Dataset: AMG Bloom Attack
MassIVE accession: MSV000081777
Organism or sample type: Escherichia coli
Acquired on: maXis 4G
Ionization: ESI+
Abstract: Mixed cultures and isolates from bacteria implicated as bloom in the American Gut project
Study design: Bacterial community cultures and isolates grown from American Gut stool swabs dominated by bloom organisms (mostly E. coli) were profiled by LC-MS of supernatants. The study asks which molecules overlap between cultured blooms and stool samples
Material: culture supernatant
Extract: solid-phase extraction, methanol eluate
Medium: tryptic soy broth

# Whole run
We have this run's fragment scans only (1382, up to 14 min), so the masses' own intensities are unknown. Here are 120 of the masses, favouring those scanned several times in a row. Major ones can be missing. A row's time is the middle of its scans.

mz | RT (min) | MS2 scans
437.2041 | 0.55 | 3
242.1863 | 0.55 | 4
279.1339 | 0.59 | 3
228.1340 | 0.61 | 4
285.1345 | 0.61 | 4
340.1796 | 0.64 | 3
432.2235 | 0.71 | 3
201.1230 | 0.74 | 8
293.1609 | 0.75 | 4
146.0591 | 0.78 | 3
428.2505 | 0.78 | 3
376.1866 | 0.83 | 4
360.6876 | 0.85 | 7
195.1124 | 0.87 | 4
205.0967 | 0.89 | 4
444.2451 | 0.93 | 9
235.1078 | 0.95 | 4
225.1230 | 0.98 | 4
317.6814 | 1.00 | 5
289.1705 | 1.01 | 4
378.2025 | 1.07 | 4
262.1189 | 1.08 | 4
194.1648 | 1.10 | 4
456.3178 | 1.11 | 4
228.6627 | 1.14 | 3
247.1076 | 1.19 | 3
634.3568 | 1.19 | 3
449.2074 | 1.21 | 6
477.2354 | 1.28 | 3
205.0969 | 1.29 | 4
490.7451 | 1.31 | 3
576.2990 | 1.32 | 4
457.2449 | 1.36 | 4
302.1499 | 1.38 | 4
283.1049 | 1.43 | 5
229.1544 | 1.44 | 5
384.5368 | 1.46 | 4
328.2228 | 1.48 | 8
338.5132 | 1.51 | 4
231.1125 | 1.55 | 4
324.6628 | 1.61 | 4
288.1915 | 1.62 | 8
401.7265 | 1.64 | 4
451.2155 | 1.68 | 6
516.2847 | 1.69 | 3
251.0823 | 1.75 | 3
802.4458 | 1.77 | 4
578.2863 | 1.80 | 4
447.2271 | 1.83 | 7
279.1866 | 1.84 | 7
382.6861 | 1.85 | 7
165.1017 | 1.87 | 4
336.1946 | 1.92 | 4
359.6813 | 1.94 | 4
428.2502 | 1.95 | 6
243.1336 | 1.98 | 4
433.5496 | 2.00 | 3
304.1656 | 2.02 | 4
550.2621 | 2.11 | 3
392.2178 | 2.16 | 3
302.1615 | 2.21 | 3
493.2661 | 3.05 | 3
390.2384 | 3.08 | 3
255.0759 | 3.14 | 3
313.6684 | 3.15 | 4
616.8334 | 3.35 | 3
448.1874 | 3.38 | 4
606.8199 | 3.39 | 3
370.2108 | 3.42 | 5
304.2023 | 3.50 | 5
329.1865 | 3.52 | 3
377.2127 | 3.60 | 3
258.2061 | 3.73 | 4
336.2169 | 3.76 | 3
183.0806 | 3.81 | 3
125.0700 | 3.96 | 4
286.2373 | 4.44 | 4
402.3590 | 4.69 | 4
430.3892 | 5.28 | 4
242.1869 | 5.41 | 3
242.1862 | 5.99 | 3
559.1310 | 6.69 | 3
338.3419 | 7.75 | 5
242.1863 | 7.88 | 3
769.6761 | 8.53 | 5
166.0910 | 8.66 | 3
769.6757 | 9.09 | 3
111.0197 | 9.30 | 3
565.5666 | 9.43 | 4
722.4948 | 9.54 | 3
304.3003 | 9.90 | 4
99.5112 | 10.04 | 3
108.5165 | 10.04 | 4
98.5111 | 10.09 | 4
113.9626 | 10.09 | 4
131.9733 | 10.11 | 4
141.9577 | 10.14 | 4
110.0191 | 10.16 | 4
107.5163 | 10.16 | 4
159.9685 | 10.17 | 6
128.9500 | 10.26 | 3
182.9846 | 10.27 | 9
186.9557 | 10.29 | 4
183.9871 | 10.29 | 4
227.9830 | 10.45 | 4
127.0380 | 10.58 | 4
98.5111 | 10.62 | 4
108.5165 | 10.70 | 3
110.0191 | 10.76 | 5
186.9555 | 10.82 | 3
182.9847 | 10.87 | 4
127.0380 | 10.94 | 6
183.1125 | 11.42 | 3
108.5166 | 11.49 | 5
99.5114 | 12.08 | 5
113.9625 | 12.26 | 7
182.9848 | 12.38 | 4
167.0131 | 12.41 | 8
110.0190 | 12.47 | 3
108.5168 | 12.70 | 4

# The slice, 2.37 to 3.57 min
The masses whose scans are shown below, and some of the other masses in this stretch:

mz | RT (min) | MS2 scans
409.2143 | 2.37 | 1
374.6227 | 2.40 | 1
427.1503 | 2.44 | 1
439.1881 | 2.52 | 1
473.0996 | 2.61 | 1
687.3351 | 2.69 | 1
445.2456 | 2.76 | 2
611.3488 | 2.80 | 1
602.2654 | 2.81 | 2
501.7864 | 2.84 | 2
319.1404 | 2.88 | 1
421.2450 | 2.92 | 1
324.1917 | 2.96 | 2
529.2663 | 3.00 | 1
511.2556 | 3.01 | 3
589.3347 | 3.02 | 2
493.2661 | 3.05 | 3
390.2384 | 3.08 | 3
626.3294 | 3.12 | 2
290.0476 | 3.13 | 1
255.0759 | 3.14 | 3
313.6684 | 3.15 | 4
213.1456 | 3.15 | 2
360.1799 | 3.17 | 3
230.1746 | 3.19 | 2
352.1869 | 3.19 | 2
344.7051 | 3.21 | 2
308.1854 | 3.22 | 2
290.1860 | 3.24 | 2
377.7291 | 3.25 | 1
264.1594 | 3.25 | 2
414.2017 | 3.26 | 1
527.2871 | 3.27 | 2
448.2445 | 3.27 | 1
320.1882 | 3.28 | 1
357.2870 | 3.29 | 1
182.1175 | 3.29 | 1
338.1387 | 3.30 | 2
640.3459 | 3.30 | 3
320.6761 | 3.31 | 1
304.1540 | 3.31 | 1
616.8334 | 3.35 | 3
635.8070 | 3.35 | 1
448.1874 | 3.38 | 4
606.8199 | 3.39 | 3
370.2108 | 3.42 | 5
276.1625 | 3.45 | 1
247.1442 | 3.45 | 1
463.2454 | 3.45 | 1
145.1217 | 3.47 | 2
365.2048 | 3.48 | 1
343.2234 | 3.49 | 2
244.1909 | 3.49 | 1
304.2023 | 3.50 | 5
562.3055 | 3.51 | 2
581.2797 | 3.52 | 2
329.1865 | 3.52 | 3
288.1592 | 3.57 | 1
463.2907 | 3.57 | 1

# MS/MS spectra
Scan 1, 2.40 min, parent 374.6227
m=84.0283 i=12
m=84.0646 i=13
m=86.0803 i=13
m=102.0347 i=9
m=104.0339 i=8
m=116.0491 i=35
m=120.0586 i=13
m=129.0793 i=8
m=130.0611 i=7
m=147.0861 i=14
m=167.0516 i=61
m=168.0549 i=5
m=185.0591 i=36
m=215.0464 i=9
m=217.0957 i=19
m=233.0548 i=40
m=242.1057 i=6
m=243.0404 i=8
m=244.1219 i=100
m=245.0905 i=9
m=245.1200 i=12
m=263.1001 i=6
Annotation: Small ions: 116.0491 C8H6N+, 104.0339 C3H6NO3+. Formula: undetermined. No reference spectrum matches.

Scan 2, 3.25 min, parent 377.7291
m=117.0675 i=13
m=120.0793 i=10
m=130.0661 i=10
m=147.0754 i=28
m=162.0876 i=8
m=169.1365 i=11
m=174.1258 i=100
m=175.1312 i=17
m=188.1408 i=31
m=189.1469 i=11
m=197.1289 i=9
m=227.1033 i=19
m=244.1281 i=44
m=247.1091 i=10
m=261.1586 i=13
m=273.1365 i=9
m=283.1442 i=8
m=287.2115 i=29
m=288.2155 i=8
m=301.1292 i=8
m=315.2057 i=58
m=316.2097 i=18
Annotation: Small ions: 174.1258 C12H16N+, 147.0754 C5H11N2O3+, 120.0793 C8H10N+. Formula: undetermined. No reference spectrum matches.

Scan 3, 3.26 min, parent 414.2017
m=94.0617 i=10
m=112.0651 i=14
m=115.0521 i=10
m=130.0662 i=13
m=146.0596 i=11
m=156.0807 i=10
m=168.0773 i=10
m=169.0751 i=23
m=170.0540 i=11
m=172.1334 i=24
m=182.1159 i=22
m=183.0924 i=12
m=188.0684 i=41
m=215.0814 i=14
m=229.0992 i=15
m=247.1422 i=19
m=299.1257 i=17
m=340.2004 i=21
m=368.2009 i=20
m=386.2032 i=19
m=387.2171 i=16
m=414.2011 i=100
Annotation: Best ion formula, uncertain: C22H28N3O5+.

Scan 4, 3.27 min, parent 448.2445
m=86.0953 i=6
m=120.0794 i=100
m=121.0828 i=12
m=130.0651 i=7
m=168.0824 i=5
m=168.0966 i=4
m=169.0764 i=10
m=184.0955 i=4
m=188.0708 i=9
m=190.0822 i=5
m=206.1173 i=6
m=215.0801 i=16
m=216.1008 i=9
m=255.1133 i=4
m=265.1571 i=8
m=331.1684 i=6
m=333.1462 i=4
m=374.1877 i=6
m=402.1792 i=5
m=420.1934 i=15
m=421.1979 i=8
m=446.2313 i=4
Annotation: Small ions: 120.0794 C8H10N+, 86.0953 C5H12N+. Commonly read as 120.0794 (phenylalanine immonium), though other structures fit. Formula: undetermined. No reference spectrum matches.

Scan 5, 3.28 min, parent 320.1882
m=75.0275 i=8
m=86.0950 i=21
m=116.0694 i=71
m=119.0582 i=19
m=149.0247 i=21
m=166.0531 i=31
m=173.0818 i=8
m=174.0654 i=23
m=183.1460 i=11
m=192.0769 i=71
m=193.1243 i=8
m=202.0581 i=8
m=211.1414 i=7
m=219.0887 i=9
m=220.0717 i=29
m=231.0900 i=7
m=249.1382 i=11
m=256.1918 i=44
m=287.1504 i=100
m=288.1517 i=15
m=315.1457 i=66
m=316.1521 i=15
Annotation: Likely formula C15H29NO4S ([M+H]+, ion C15H30NO4S+). Much of the strong signal is not assigned to this ion.

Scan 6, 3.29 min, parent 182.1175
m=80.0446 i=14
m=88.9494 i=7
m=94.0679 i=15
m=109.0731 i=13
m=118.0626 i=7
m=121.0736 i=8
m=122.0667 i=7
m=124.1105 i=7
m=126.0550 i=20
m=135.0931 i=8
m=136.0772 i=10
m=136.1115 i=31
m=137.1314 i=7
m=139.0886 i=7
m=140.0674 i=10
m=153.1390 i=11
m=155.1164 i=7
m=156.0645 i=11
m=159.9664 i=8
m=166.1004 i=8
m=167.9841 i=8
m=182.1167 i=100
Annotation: Ion formula C10H16NO2+; adduct and structure open.

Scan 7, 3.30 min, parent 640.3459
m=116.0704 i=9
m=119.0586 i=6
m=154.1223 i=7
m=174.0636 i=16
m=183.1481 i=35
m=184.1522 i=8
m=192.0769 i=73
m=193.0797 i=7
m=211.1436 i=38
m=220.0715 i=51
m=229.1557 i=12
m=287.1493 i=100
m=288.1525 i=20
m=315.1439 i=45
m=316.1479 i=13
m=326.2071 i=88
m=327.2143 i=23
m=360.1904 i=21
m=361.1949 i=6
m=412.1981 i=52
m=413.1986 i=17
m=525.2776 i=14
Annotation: Likely formula C32H45N7O7 ([M+H]+, ion C32H46N7O7+).
Peaks:
- m/z 116.0704 C5H10NO2+
- m/z 119.0586 C7H7N2+
- m/z 154.1223 C9H16NO+
- m/z 174.0636 C7H6N6+•
- m/z 183.1481 C10H19N2O+
- m/z 192.0769 C11H12O3+•
- m/z 220.0715 C12H12O4+•
- m/z 229.1557 C14H19N3+•
- m/z 315.1439 C16H19N4O3+
- m/z 326.2071 C17H24N7+
- m/z 412.1981 C23H28N2O5+•
- m/z 525.2776 C27H37N6O5+

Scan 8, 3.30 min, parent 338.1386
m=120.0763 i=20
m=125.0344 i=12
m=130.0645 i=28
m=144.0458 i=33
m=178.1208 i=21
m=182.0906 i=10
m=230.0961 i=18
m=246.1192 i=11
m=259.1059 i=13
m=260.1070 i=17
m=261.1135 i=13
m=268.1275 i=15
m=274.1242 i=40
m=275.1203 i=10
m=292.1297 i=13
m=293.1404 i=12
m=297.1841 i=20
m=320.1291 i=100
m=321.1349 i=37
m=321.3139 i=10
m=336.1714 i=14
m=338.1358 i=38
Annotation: Best ion formula, uncertain: C20H20NO4+.

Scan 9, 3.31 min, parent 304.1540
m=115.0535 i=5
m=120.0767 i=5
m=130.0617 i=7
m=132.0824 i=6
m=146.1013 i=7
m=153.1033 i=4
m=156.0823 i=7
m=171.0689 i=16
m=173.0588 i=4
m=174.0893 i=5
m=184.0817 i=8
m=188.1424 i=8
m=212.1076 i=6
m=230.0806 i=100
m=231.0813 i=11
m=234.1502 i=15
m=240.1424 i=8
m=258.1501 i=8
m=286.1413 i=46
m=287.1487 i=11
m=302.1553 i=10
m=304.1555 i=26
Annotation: Likely formula C17H21NO4 ([M+H]+, ion C17H22NO4+).
Peaks:
- m/z 115.0535 C9H7+
- m/z 173.0588 C11H9O2+
- m/z 174.0893 C11H12NO+
- m/z 188.1424 C13H18N+
- m/z 230.0806 C13H12NO3+ loss of C4H10O
- m/z 286.1413 C17H20NO3+ loss of H2O
- m/z 287.1487 C17H21NO3+•
- m/z 304.1555 C17H22NO4+ precursor

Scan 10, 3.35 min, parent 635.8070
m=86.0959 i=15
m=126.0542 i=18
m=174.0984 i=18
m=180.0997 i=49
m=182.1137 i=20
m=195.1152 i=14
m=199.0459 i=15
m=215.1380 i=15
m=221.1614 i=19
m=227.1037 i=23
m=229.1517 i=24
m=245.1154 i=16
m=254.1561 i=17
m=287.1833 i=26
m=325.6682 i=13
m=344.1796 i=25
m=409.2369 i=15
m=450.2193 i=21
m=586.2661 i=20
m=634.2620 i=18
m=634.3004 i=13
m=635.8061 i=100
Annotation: Small ions: 126.0542 C6H8NO2+, 86.0959 C5H12N+. Commonly read as 86.0959 (leucine or isoleucine immonium), though other structures fit. Formula: undetermined. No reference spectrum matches.

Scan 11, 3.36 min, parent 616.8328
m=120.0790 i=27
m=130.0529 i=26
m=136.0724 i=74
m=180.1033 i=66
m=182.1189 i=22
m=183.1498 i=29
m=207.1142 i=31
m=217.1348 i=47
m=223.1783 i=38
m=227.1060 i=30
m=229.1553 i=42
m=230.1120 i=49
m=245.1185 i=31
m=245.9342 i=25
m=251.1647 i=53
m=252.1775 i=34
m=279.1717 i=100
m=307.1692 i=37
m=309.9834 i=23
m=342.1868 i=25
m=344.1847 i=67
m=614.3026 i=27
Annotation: Formula: undetermined. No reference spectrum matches.

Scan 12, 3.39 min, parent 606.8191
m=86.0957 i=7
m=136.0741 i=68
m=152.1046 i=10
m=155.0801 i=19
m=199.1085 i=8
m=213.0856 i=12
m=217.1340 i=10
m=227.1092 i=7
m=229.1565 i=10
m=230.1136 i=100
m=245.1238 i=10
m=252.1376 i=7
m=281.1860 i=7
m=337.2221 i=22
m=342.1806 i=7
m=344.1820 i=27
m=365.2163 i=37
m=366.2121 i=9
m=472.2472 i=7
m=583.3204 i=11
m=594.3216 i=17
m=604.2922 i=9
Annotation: Small ions: 86.0957 C5H12N+. Formula: undetermined. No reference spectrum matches.

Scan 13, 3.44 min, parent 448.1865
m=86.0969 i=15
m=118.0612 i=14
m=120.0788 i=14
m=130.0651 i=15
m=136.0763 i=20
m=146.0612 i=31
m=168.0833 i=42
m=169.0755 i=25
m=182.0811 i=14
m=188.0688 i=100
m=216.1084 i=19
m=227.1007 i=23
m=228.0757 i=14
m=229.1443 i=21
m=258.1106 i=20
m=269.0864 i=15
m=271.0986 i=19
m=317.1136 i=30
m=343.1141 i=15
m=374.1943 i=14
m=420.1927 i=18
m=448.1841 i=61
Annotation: Best ion formula, uncertain: C25H26N3O5+. This scan alone may not settle the call.
Peaks:
- m/z 130.0651 C9H8N+
- m/z 169.0755 C11H9N2+
- m/z 188.0688 C11H10NO2+
- m/z 227.1007 C10H15N2O4+
- m/z 228.0757 C12H10N3O2+
- m/z 229.1443 C15H19NO+•
- m/z 258.1106 C15H16NO3+
- m/z 343.1141 C17H17N3O5+•
- m/z 374.1943 C24H26N2O2+•
- m/z 448.1841 C25H26N3O5+ precursor

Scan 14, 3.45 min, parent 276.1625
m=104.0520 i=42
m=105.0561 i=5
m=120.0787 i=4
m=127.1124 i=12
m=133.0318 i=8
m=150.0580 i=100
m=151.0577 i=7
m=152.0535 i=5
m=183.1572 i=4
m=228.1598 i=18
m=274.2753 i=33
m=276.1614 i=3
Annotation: Likely Met-C8:0, CCCCCCCC(=O)NC(CCSC)C(=O)O (C13H25NO3S, [M+H]+). This scan alone may not settle the call.
Peaks:
- m/z 104.0520 C4H10NS+
- m/z 150.0580 C5H12NO2S+ (*NC(CCSC)C(=O)O)
- m/z 276.1614 C13H26NO3S+ precursor
Possible structures for C13H25NO3S [M+H]+ (probability):
- Met-C8:0, CCCCCCCC(=O)NC(CCSC)C(=O)O (0.77)
- something else (0.23)

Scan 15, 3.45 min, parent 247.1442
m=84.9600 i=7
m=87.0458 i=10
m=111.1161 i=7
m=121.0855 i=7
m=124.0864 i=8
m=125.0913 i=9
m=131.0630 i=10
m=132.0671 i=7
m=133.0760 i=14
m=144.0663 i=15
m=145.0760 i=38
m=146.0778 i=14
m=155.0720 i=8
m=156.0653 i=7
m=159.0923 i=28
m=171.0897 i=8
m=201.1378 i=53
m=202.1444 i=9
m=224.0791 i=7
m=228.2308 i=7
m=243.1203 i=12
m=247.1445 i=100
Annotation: Neutral losses: CH2O2 to 201.1378. Small ions: 111.1161 C8H15+. Formula: undetermined. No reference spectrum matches.

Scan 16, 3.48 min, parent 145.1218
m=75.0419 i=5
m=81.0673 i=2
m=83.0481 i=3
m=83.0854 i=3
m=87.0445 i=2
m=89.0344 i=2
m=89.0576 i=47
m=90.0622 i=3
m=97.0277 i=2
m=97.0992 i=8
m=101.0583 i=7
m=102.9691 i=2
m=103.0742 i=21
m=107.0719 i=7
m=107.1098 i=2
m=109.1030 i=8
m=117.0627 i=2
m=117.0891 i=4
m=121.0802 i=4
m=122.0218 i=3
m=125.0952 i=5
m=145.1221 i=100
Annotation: Ion formula C8H17O2+; adduct and structure open. This scan alone may not settle the call.

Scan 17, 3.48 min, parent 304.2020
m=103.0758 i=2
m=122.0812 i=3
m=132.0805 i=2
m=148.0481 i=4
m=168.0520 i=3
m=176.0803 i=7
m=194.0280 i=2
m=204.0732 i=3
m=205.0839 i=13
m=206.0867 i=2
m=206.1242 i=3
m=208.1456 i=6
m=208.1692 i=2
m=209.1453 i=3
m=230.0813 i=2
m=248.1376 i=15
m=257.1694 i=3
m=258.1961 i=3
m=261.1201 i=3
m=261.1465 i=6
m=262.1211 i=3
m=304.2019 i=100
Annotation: Neutral losses: CH2O2 to 258.1961, C4H8 to 248.1376. Small ions: 132.0805 C9H10N+. Candidate ion formulas, none certain: C17H26N3O2+ 0.18. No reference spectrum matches.

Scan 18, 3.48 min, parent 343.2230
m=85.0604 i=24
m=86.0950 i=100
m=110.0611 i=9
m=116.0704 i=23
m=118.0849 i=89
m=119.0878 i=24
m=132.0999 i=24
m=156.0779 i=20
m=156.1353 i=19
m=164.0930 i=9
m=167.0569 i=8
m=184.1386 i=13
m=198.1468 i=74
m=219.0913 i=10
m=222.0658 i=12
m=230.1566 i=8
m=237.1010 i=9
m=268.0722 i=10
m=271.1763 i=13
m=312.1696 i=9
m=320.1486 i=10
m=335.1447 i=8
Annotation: Best ion formula, uncertain: C17H31N2O5+. This scan alone may not settle the call.
Peaks:
- m/z 86.0950 C5H12N+
- m/z 116.0704 C5H10NO2+
- m/z 118.0849 C5H12NO2+
- m/z 198.1468 C11H20NO2+

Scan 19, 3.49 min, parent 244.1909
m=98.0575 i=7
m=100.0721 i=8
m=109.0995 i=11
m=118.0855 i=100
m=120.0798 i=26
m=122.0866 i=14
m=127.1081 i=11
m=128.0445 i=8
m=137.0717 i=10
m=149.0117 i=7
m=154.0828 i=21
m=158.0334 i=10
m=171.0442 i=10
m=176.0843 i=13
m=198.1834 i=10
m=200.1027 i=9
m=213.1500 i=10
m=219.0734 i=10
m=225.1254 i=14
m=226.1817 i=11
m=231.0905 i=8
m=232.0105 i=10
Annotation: Likely formula C13H25NO3 ([M+H]+, ion C13H26NO3+).
Peaks:
- m/z 109.0995 C8H13+
- m/z 118.0855 C5H12NO2+
- m/z 120.0798 C8H10N+
- m/z 198.1834 C12H24NO+ loss of CH2O2

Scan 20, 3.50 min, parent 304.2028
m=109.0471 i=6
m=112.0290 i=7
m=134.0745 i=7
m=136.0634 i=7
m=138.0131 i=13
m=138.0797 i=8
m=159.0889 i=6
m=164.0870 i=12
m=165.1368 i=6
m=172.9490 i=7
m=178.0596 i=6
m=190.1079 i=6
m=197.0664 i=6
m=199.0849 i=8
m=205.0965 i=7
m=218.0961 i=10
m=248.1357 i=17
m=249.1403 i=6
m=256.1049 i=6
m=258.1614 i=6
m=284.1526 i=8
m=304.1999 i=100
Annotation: Best ion formula, uncertain: C17H26N3O2+. This scan alone may not settle the call.

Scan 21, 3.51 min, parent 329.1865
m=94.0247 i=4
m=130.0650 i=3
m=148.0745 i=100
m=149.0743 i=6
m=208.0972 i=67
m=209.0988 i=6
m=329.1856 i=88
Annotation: Candidate ion formulas, none certain: C19H25N2O3+ 0.53. If right, neutral C19H24N2O3, [M+H]+. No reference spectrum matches.

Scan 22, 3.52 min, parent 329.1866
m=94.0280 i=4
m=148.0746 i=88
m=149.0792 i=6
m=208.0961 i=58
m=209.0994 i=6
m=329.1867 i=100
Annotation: Candidate ion formulas, none certain: C19H25N2O3+ 0.40. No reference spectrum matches.

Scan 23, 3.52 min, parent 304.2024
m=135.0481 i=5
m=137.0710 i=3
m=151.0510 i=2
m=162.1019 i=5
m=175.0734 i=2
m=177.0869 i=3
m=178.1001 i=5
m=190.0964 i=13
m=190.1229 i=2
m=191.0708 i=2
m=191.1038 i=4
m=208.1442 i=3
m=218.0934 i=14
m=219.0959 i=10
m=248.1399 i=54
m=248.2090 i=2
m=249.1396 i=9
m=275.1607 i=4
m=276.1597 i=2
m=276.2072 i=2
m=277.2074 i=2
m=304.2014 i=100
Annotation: Best ion formula, uncertain: C17H26N3O2+. This scan alone may not settle the call.

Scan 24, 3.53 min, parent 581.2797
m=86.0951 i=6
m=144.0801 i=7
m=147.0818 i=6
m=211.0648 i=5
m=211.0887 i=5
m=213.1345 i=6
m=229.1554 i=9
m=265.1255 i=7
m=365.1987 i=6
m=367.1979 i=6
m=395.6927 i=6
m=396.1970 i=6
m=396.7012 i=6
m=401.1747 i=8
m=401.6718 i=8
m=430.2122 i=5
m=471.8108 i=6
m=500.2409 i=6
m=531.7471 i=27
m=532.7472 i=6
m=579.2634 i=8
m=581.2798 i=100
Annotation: Small ions: 144.0801 C10H10N+, 86.0951 C5H12N+. Commonly read as 86.0951 (leucine or isoleucine immonium), though other structures fit. Formula: undetermined. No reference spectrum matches.

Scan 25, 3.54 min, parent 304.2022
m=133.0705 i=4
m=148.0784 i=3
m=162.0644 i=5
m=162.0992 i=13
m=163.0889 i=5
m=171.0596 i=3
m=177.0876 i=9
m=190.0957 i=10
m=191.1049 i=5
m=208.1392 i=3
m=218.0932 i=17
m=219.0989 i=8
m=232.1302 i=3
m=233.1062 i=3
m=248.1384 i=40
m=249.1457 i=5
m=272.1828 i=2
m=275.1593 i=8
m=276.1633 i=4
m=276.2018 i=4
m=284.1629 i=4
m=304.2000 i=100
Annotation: Likely formula C17H25N3O2 ([M+H]+, ion C17H26N3O2+). This scan alone may not settle the call.
Peaks:
- m/z 162.0644 C8H8N3O+
- m/z 177.0876 C9H11N3O+•
- m/z 190.0957 C10H12N3O+
- m/z 191.1049 C12H15O2+
- m/z 248.1384 C13H18N3O2+ loss of C4H8
- m/z 249.1457 C13H19N3O2+•
- m/z 304.2000 C17H26N3O2+ precursor

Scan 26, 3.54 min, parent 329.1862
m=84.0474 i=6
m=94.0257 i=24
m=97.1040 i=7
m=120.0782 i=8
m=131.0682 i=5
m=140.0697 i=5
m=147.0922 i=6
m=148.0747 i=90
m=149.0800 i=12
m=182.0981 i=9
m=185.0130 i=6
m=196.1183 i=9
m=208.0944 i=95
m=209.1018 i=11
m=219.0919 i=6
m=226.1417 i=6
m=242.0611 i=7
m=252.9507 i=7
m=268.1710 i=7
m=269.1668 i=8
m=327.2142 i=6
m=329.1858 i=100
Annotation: Small ions: 140.0697 C7H10NO2+. Candidate ion formulas, none certain: C19H25N2O3+ 0.31. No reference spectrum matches.

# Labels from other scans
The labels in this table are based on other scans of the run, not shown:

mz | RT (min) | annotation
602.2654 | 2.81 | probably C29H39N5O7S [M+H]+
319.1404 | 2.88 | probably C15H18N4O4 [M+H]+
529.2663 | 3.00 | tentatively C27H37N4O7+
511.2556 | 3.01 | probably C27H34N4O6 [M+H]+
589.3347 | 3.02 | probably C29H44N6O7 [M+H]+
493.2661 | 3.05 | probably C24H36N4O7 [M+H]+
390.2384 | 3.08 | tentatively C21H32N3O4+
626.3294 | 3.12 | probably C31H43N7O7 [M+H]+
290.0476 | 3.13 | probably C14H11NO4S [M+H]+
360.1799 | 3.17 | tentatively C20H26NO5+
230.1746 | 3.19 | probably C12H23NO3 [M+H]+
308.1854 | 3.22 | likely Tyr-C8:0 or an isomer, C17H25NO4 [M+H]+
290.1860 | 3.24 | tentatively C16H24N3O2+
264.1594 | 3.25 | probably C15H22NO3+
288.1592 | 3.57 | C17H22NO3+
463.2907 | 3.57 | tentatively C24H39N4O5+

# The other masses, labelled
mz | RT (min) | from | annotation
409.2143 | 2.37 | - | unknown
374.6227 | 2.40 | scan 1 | unknown
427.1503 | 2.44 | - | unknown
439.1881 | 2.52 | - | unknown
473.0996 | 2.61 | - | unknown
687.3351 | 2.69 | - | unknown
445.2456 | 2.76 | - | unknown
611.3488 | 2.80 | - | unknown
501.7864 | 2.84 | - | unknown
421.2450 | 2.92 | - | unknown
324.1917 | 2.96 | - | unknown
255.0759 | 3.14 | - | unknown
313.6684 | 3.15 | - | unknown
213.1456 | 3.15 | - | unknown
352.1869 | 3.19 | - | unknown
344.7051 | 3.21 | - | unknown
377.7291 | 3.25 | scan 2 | unknown
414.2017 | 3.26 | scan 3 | tentatively C22H28N3O5+
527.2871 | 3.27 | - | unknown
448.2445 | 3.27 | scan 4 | unknown
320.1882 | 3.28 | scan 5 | probably C15H29NO4S [M+H]+ (the spectrum may be mixed)
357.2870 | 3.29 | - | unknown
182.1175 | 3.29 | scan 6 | probably C10H16NO2+
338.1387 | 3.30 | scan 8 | tentatively C20H20NO4+
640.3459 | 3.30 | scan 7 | probably C32H45N7O7 [M+H]+
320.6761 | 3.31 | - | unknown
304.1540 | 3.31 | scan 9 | probably C17H21NO4 [M+H]+
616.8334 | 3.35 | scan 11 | unknown
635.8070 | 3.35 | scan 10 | unknown
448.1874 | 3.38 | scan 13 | tentatively C25H26N3O5+
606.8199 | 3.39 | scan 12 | unknown
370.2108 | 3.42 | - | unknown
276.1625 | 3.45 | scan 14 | likely Met-C8:0, C13H25NO3S [M+H]+
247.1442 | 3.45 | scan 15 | unknown
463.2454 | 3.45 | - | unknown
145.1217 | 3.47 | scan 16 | probably C8H17O2+
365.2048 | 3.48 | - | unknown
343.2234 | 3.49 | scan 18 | tentatively C17H31N2O5+
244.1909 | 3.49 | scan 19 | probably C13H25NO3 [M+H]+
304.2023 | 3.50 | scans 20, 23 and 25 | probably C17H25N3O2 [M+H]+
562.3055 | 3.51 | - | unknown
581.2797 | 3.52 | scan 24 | unknown
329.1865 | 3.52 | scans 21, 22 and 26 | unknown